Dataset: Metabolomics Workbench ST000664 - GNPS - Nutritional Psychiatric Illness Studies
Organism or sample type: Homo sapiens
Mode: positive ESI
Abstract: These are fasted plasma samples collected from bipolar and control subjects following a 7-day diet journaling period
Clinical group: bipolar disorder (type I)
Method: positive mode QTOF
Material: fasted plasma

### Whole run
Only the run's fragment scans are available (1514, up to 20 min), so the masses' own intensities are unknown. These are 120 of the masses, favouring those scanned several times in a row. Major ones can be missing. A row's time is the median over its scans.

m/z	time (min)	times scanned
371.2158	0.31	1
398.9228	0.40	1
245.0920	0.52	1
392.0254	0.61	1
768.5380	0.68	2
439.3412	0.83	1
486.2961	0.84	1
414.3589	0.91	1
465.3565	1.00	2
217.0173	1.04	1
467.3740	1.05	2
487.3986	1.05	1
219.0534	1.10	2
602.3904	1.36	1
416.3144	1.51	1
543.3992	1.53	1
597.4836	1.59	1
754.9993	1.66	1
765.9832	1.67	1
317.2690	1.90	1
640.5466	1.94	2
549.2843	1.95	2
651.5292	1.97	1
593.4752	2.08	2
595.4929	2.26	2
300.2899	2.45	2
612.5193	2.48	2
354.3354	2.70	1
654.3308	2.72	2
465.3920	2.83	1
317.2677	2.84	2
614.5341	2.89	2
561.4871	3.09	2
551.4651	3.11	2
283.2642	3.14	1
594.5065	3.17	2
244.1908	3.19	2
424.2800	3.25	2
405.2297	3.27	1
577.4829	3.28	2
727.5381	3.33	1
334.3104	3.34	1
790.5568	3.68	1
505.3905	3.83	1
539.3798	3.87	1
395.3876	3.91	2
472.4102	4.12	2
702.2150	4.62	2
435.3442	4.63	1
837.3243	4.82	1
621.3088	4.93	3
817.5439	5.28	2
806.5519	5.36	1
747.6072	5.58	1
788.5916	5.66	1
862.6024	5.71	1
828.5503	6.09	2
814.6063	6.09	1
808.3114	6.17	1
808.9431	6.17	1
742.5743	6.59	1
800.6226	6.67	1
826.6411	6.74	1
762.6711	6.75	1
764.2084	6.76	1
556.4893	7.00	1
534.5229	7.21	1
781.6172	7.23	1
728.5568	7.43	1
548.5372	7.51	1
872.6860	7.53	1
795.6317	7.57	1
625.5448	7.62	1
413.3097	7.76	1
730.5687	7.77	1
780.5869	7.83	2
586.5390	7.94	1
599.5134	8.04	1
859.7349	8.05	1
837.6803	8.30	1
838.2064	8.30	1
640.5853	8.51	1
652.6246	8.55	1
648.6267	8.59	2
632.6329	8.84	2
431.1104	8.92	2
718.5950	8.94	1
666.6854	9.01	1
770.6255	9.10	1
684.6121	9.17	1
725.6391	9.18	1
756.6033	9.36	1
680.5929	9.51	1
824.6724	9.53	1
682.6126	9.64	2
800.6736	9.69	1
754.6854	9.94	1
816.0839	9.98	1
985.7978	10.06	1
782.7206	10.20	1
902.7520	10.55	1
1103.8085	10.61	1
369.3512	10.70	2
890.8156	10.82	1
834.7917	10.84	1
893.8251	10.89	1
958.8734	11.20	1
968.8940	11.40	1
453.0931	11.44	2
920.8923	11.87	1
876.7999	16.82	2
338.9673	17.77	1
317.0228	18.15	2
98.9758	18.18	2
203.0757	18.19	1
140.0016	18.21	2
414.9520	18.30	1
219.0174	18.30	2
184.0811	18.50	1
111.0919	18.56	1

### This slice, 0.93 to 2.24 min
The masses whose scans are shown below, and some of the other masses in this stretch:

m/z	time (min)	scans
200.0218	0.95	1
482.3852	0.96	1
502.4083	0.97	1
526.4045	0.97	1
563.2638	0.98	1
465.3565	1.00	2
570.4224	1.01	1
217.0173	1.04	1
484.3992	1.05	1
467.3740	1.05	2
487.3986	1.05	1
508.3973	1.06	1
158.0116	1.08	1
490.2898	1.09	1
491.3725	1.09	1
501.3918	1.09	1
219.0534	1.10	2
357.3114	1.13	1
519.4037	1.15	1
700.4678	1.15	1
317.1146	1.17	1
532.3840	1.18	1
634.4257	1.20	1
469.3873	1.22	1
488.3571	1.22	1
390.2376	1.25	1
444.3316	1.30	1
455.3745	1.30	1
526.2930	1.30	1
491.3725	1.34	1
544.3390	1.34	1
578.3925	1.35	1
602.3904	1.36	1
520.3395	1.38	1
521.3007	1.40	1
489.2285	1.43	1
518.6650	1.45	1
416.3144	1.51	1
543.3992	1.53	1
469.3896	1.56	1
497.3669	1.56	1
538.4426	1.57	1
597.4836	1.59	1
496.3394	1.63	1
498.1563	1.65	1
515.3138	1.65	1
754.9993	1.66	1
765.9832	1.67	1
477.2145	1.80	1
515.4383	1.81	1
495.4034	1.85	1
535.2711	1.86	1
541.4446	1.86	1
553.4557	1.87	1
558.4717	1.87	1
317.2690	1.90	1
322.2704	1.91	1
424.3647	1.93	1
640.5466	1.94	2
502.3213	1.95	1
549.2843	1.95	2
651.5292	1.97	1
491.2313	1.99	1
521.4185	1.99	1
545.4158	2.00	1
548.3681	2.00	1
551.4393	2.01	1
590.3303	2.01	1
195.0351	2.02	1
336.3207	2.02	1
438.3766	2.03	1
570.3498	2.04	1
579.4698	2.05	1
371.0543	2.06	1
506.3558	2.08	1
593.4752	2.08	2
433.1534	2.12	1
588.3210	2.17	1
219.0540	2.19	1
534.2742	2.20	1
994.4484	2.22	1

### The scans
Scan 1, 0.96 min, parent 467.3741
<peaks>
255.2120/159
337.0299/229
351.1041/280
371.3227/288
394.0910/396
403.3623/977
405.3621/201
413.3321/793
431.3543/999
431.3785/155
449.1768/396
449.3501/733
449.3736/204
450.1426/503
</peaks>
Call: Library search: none. No confident formula. Precursor loses 2 H2O to 431.3543, CH2O2 + H2O to 403.3623.

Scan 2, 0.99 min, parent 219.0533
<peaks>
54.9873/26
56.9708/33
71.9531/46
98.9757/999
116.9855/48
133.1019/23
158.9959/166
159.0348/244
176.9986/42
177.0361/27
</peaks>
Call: Reads as metal adduct ion. Estimated probability 0.60.

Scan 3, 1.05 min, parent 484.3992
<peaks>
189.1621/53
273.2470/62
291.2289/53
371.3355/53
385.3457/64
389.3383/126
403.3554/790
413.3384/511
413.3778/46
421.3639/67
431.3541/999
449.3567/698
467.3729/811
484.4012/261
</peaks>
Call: Best ion formula, uncertain: C28H54NO5+. Another ion of the same compound would help confirm this. Estimated probability 0.65.
Assigned peaks:
484.4012: precursor
467.3729: C28H51O5+ loss of NH3
431.3541: C28H47O3+ loss of 2 H2O + NH3
403.3554: C27H47O2+
385.3457: C27H45O+

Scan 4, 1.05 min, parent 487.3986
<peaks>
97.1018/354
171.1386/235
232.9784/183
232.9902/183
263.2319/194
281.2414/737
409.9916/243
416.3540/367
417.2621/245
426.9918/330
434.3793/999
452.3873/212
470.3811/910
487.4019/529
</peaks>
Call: Best ion formula, uncertain: C28H55O6+. A better scan would help confirm this.

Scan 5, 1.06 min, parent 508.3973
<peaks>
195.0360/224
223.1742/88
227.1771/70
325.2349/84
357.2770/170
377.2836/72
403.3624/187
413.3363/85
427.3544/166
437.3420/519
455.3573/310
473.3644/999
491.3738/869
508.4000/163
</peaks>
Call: C30H54NO5+; most likely C30H50O5 as [M+NH4]+. No structure assigned. A better scan would help confirm this. Estimated probability 0.92.
Assigned peaks:
508.4000: precursor
491.3738: C30H51O5+ loss of NH3
473.3644: C30H49O4+ loss of H2O + NH3
437.3420: C30H45O2+
377.2836: C27H37O+

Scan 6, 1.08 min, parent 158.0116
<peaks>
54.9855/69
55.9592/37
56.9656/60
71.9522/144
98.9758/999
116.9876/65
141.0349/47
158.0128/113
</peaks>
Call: Reads as inorganic or metal-containing ion. Estimated probability 0.80.

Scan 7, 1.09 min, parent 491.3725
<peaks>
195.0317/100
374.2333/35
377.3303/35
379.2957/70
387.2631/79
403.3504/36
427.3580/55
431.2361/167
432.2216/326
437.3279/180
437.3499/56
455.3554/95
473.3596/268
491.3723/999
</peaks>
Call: Appears at about the same time as scan 5, and the two masses fit one molecule, C30H50O5, as [M+NH4]+ there and [M+H]+ here. That would make the ion C30H51O5+.

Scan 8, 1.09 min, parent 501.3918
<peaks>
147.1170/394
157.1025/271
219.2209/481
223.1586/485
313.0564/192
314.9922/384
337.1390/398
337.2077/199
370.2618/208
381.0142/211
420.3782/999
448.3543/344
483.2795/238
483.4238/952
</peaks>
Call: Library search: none. No confident formula. Fragments with one fitting formula: 157.1025 C12H13+, 147.1170 C11H15+.

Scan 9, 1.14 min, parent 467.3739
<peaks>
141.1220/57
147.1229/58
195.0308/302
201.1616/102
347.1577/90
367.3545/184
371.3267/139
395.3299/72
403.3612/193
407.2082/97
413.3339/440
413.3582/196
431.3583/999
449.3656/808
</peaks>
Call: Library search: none. No confident formula. Precursor loses H2O to 449.3656, CH2O2 + H2O to 403.3612.

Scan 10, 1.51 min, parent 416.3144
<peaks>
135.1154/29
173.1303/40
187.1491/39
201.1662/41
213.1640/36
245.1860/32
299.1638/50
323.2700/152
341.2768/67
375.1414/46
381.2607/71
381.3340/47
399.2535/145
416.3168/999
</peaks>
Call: Best ion formula, uncertain: C26H42NO3+.

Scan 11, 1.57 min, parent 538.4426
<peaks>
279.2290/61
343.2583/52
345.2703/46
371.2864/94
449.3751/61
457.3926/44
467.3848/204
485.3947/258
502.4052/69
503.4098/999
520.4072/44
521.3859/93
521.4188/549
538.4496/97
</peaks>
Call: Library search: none. Ranked ion formulas (unconfirmed): C30H61NNaO5+ 0.10. Precursor loses NH3 to 521.4188, H2O + NH3 to 503.4098.

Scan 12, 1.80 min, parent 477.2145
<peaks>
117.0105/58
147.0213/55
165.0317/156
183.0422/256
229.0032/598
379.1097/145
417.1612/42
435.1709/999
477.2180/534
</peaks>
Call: Best ion formula, uncertain: C22H39O7P2+. Estimated probability 0.74.
Assigned peaks:
477.2180: precursor
435.1709: C19H33O7P2+ loss of C3H6
417.1612: C19H31O6P2+ loss of C3H8O
379.1097: C15H25O7P2+ loss of C7H14
229.0032: C5H11O6P2+
165.0317: C5H10O4P+
147.0213: C5H8O3P+

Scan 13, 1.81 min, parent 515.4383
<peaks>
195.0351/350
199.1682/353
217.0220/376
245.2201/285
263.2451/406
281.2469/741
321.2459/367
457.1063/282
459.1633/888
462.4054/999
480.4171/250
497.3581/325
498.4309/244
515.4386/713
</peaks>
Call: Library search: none. No confident formula.

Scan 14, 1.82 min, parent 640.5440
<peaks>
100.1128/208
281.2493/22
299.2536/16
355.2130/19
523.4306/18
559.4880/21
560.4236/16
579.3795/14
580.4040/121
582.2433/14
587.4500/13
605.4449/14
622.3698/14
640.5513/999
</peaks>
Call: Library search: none. No confident formula. Fragments with one fitting formula: 100.1128 C6H14N+.

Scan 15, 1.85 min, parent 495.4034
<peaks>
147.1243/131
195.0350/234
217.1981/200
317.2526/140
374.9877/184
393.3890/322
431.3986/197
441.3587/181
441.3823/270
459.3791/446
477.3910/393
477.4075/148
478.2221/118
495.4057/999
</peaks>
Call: Best ion formula, uncertain: C30H55O5+.

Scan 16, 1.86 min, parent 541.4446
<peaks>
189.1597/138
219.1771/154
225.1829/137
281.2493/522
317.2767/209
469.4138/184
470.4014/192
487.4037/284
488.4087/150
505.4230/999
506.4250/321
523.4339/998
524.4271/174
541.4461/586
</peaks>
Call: Best ion formula, uncertain: C32H61O6+. Estimated probability 0.76.
Assigned peaks:
541.4461: precursor
523.4339: C32H59O5+ loss of H2O
505.4230: C32H57O4+ loss of 2 H2O
281.2493: C18H33O2+

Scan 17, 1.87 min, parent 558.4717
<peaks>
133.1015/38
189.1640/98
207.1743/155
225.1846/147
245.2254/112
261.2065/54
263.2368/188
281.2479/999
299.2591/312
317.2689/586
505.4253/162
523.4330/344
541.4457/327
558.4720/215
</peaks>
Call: Best ion formula, uncertain: C32H64NO6+. Estimated probability 0.89.
Assigned peaks:
558.4720: precursor
541.4457: C32H61O6+ loss of NH3
505.4253: C32H57O4+ loss of 2 H2O + NH3
317.2689: C18H37O4+
299.2591: C18H35O3+
281.2479: C18H33O2+
263.2368: C18H31O+
261.2065: C14H29O4+
245.2254: C18H29+
225.1846: C14H25O2+
207.1743: C14H23O+
189.1640: C14H21+

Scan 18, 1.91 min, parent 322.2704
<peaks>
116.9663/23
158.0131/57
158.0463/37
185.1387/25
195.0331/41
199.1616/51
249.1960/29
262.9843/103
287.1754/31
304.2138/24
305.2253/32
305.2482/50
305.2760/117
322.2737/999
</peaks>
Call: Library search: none. No confident formula.

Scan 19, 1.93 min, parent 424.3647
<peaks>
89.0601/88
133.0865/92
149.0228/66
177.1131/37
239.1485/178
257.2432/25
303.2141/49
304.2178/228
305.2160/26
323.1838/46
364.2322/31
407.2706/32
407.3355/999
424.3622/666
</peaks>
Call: Likely Laureth-5, CCCCCCCCCCCCOCCOCCOCCOCCOCCO or a close isomer (C22H46O6, [M+NH4]+). Estimated probability 0.71.
Assigned peaks:
424.3622: precursor
407.3355: C22H47O6+ loss of NH3
239.1485: C10H23O6+

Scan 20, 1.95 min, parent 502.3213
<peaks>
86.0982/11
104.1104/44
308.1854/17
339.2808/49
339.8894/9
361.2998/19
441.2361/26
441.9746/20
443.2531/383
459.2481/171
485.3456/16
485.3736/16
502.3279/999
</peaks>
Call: Probably LPC O-16:1, C24H50NO6P, as [M+Na]+. Estimated probability 0.81.
Assigned peaks:
502.3279: precursor
443.2531: C21H41NaO6P+ loss of C3H9N

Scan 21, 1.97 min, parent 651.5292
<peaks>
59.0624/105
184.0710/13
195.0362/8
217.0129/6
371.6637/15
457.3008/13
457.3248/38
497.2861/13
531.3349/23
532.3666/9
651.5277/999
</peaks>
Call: The ion is C38H71N2O6+. Another ion of the same compound would help confirm this.

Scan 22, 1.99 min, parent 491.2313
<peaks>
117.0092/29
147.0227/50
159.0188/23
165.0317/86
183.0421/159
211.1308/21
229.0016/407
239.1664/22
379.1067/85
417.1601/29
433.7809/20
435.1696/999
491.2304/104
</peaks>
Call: Best ion formula, uncertain: C23H41O7P2+. Estimated probability 0.59.
Assigned peaks:
491.2304: precursor
435.1696: C19H33O7P2+ loss of C4H8
379.1067: C15H25O7P2+
229.0016: C5H11O6P2+
165.0317: C5H10O4P+

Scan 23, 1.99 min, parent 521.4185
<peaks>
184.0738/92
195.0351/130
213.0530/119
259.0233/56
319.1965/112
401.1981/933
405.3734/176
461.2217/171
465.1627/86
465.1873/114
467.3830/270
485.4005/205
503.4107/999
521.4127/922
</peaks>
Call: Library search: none. No confident formula. Precursor loses H2O to 503.4107, 2 H2O to 485.4005.

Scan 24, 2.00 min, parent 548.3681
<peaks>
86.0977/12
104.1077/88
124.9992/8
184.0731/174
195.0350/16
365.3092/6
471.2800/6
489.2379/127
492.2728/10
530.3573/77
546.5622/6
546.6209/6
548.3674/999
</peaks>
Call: [M+H]+ of LPC 20:2, C28H54NO7P (rule-based lipid annotation). The chain is known only by its carbons and double bonds.
Assigned peaks:
548.3674: precursor
184.0731: C5H15NO4P+
124.9992: C2H6O4P+
104.1077: C5H14NO+

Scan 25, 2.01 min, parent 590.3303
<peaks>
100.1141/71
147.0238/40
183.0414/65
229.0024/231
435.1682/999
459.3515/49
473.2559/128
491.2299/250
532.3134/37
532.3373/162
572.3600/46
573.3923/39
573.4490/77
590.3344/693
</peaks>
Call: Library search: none. Ranked ion formulas (unconfirmed): C32H48NO9+ 0.31.

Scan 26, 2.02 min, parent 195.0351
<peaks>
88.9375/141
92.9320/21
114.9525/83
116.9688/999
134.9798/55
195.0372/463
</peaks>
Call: Reads as inorganic or metal-containing ion. Estimated probability 0.80.

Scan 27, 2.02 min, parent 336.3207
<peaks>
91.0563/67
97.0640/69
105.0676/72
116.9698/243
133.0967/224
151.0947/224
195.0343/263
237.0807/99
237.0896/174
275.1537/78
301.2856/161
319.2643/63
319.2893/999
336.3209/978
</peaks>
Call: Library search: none. No confident formula. Precursor loses H2O + NH3 to 301.2856. Fragments with one fitting formula: 133.0967 C5H13N2O2+.

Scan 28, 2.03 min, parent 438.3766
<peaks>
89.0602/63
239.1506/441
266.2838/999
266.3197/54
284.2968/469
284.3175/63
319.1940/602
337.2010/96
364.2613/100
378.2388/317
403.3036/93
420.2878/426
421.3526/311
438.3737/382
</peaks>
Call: The ion is C23H52NO6+. A better scan would help confirm this.

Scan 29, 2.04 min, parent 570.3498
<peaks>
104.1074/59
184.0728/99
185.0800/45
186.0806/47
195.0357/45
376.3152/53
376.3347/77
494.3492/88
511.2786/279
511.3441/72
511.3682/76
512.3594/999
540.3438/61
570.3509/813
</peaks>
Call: Appears at about the same time as scan 24, and together they fit one molecule, C28H54NO7P, as [M+H]+ there and [M+Na]+ here. That would make the ion C28H54NNaO7P+.

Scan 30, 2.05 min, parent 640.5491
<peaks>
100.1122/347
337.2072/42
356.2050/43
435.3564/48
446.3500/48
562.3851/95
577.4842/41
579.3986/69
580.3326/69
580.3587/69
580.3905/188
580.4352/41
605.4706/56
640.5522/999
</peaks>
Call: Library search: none. No confident formula. Fragments with one fitting formula: 100.1122 C6H14N+.

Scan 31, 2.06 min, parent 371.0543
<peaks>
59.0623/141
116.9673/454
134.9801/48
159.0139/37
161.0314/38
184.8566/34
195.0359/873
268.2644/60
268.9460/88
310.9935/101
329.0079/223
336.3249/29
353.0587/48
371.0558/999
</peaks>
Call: Reads as metal adduct ion. Estimated probability 0.78.

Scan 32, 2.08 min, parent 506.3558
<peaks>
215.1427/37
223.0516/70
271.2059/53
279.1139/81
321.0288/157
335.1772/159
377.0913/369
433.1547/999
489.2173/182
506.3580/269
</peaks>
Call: Best ion formula, uncertain: C26H53NO6P+. Much of the strong signal is not assigned to this ion.

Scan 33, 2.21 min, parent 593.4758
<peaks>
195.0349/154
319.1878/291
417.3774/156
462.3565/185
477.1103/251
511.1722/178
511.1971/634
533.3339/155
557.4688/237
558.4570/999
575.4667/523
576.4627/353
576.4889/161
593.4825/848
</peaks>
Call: Best ion formula, uncertain: C36H65O6+.

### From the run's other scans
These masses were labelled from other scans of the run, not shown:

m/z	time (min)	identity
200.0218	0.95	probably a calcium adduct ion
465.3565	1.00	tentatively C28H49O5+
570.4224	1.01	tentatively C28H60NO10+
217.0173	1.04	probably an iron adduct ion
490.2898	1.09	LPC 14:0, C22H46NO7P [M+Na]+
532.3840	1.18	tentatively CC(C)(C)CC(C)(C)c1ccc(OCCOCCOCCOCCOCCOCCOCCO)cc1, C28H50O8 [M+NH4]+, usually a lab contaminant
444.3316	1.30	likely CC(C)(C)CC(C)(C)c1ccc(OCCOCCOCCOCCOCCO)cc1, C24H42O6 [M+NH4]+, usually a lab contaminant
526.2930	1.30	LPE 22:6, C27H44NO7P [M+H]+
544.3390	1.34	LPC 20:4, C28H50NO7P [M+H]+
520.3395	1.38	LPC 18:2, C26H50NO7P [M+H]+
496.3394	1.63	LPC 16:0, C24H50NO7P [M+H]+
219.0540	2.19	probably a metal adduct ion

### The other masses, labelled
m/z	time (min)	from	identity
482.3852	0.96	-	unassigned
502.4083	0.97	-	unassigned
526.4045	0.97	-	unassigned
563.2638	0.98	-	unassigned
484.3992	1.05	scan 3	tentatively C28H54NO5+
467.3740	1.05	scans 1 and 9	unassigned
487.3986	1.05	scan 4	tentatively C28H55O6+
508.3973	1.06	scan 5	probably C30H50O5 [M+NH4]+
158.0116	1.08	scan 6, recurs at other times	probably an inorganic or metal-containing ion (perhaps background, or a peak's tail)
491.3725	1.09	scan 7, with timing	probably [M+H]+ of the molecule that gives 508.3973 (C30H50O5)
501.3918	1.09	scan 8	unassigned
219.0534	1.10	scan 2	probably a metal adduct ion
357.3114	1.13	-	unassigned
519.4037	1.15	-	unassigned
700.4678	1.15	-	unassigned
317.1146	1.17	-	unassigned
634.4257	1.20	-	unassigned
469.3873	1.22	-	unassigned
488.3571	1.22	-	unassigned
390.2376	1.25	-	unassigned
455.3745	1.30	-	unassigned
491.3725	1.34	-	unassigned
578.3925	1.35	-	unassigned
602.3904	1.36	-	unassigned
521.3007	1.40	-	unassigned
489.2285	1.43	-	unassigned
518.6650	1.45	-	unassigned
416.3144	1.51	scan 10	tentatively C26H42NO3+
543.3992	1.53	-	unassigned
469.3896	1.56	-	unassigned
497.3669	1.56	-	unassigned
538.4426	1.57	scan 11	unassigned
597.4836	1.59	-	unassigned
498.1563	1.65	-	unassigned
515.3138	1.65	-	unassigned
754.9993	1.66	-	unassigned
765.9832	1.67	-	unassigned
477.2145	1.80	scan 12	tentatively C22H39O7P2+
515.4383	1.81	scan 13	unassigned
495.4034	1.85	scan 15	tentatively C30H55O5+
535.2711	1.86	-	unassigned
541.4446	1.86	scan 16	tentatively C32H61O6+
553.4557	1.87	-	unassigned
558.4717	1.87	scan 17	tentatively C32H64NO6+
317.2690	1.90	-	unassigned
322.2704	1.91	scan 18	unassigned
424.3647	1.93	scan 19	likely Laureth-5 or an isomer, C22H46O6 [M+NH4]+, usually a lab contaminant
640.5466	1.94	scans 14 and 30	unassigned
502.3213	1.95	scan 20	likely LPC O-16:1, C24H50NO6P [M+Na]+
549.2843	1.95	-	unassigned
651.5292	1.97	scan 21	probably C38H71N2O6+
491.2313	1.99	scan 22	tentatively C23H41O7P2+
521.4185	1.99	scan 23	unassigned
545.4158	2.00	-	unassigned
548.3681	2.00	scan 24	LPC 20:2, C28H54NO7P [M+H]+
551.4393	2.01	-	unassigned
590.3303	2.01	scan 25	unassigned
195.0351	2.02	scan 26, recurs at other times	probably an inorganic or metal-containing ion (perhaps background, or a peak's tail)
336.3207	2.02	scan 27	unassigned
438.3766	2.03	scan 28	probably C23H52NO6+
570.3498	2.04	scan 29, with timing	probably [M+Na]+ of the molecule that gives 548.3681 (LPC 20:2)
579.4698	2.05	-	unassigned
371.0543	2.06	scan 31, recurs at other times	probably a metal adduct ion (perhaps background, or a peak's tail)
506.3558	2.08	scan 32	tentatively C26H53NO6P+ (the spectrum may be mixed)
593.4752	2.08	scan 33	tentatively C36H65O6+
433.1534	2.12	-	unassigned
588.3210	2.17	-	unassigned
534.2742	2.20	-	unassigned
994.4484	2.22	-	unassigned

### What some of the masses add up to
- At 1.06 min, 2 masses probably come from one molecule, C30H50O5: 508.3973 [M+NH4]+ and 491.3725 [M+H]+.
- At 2.00 min, 2 masses probably come from one molecule, LPC 20:2 (C28H54NO7P): 548.3681 [M+H]+ and 570.3498 [M+Na]+.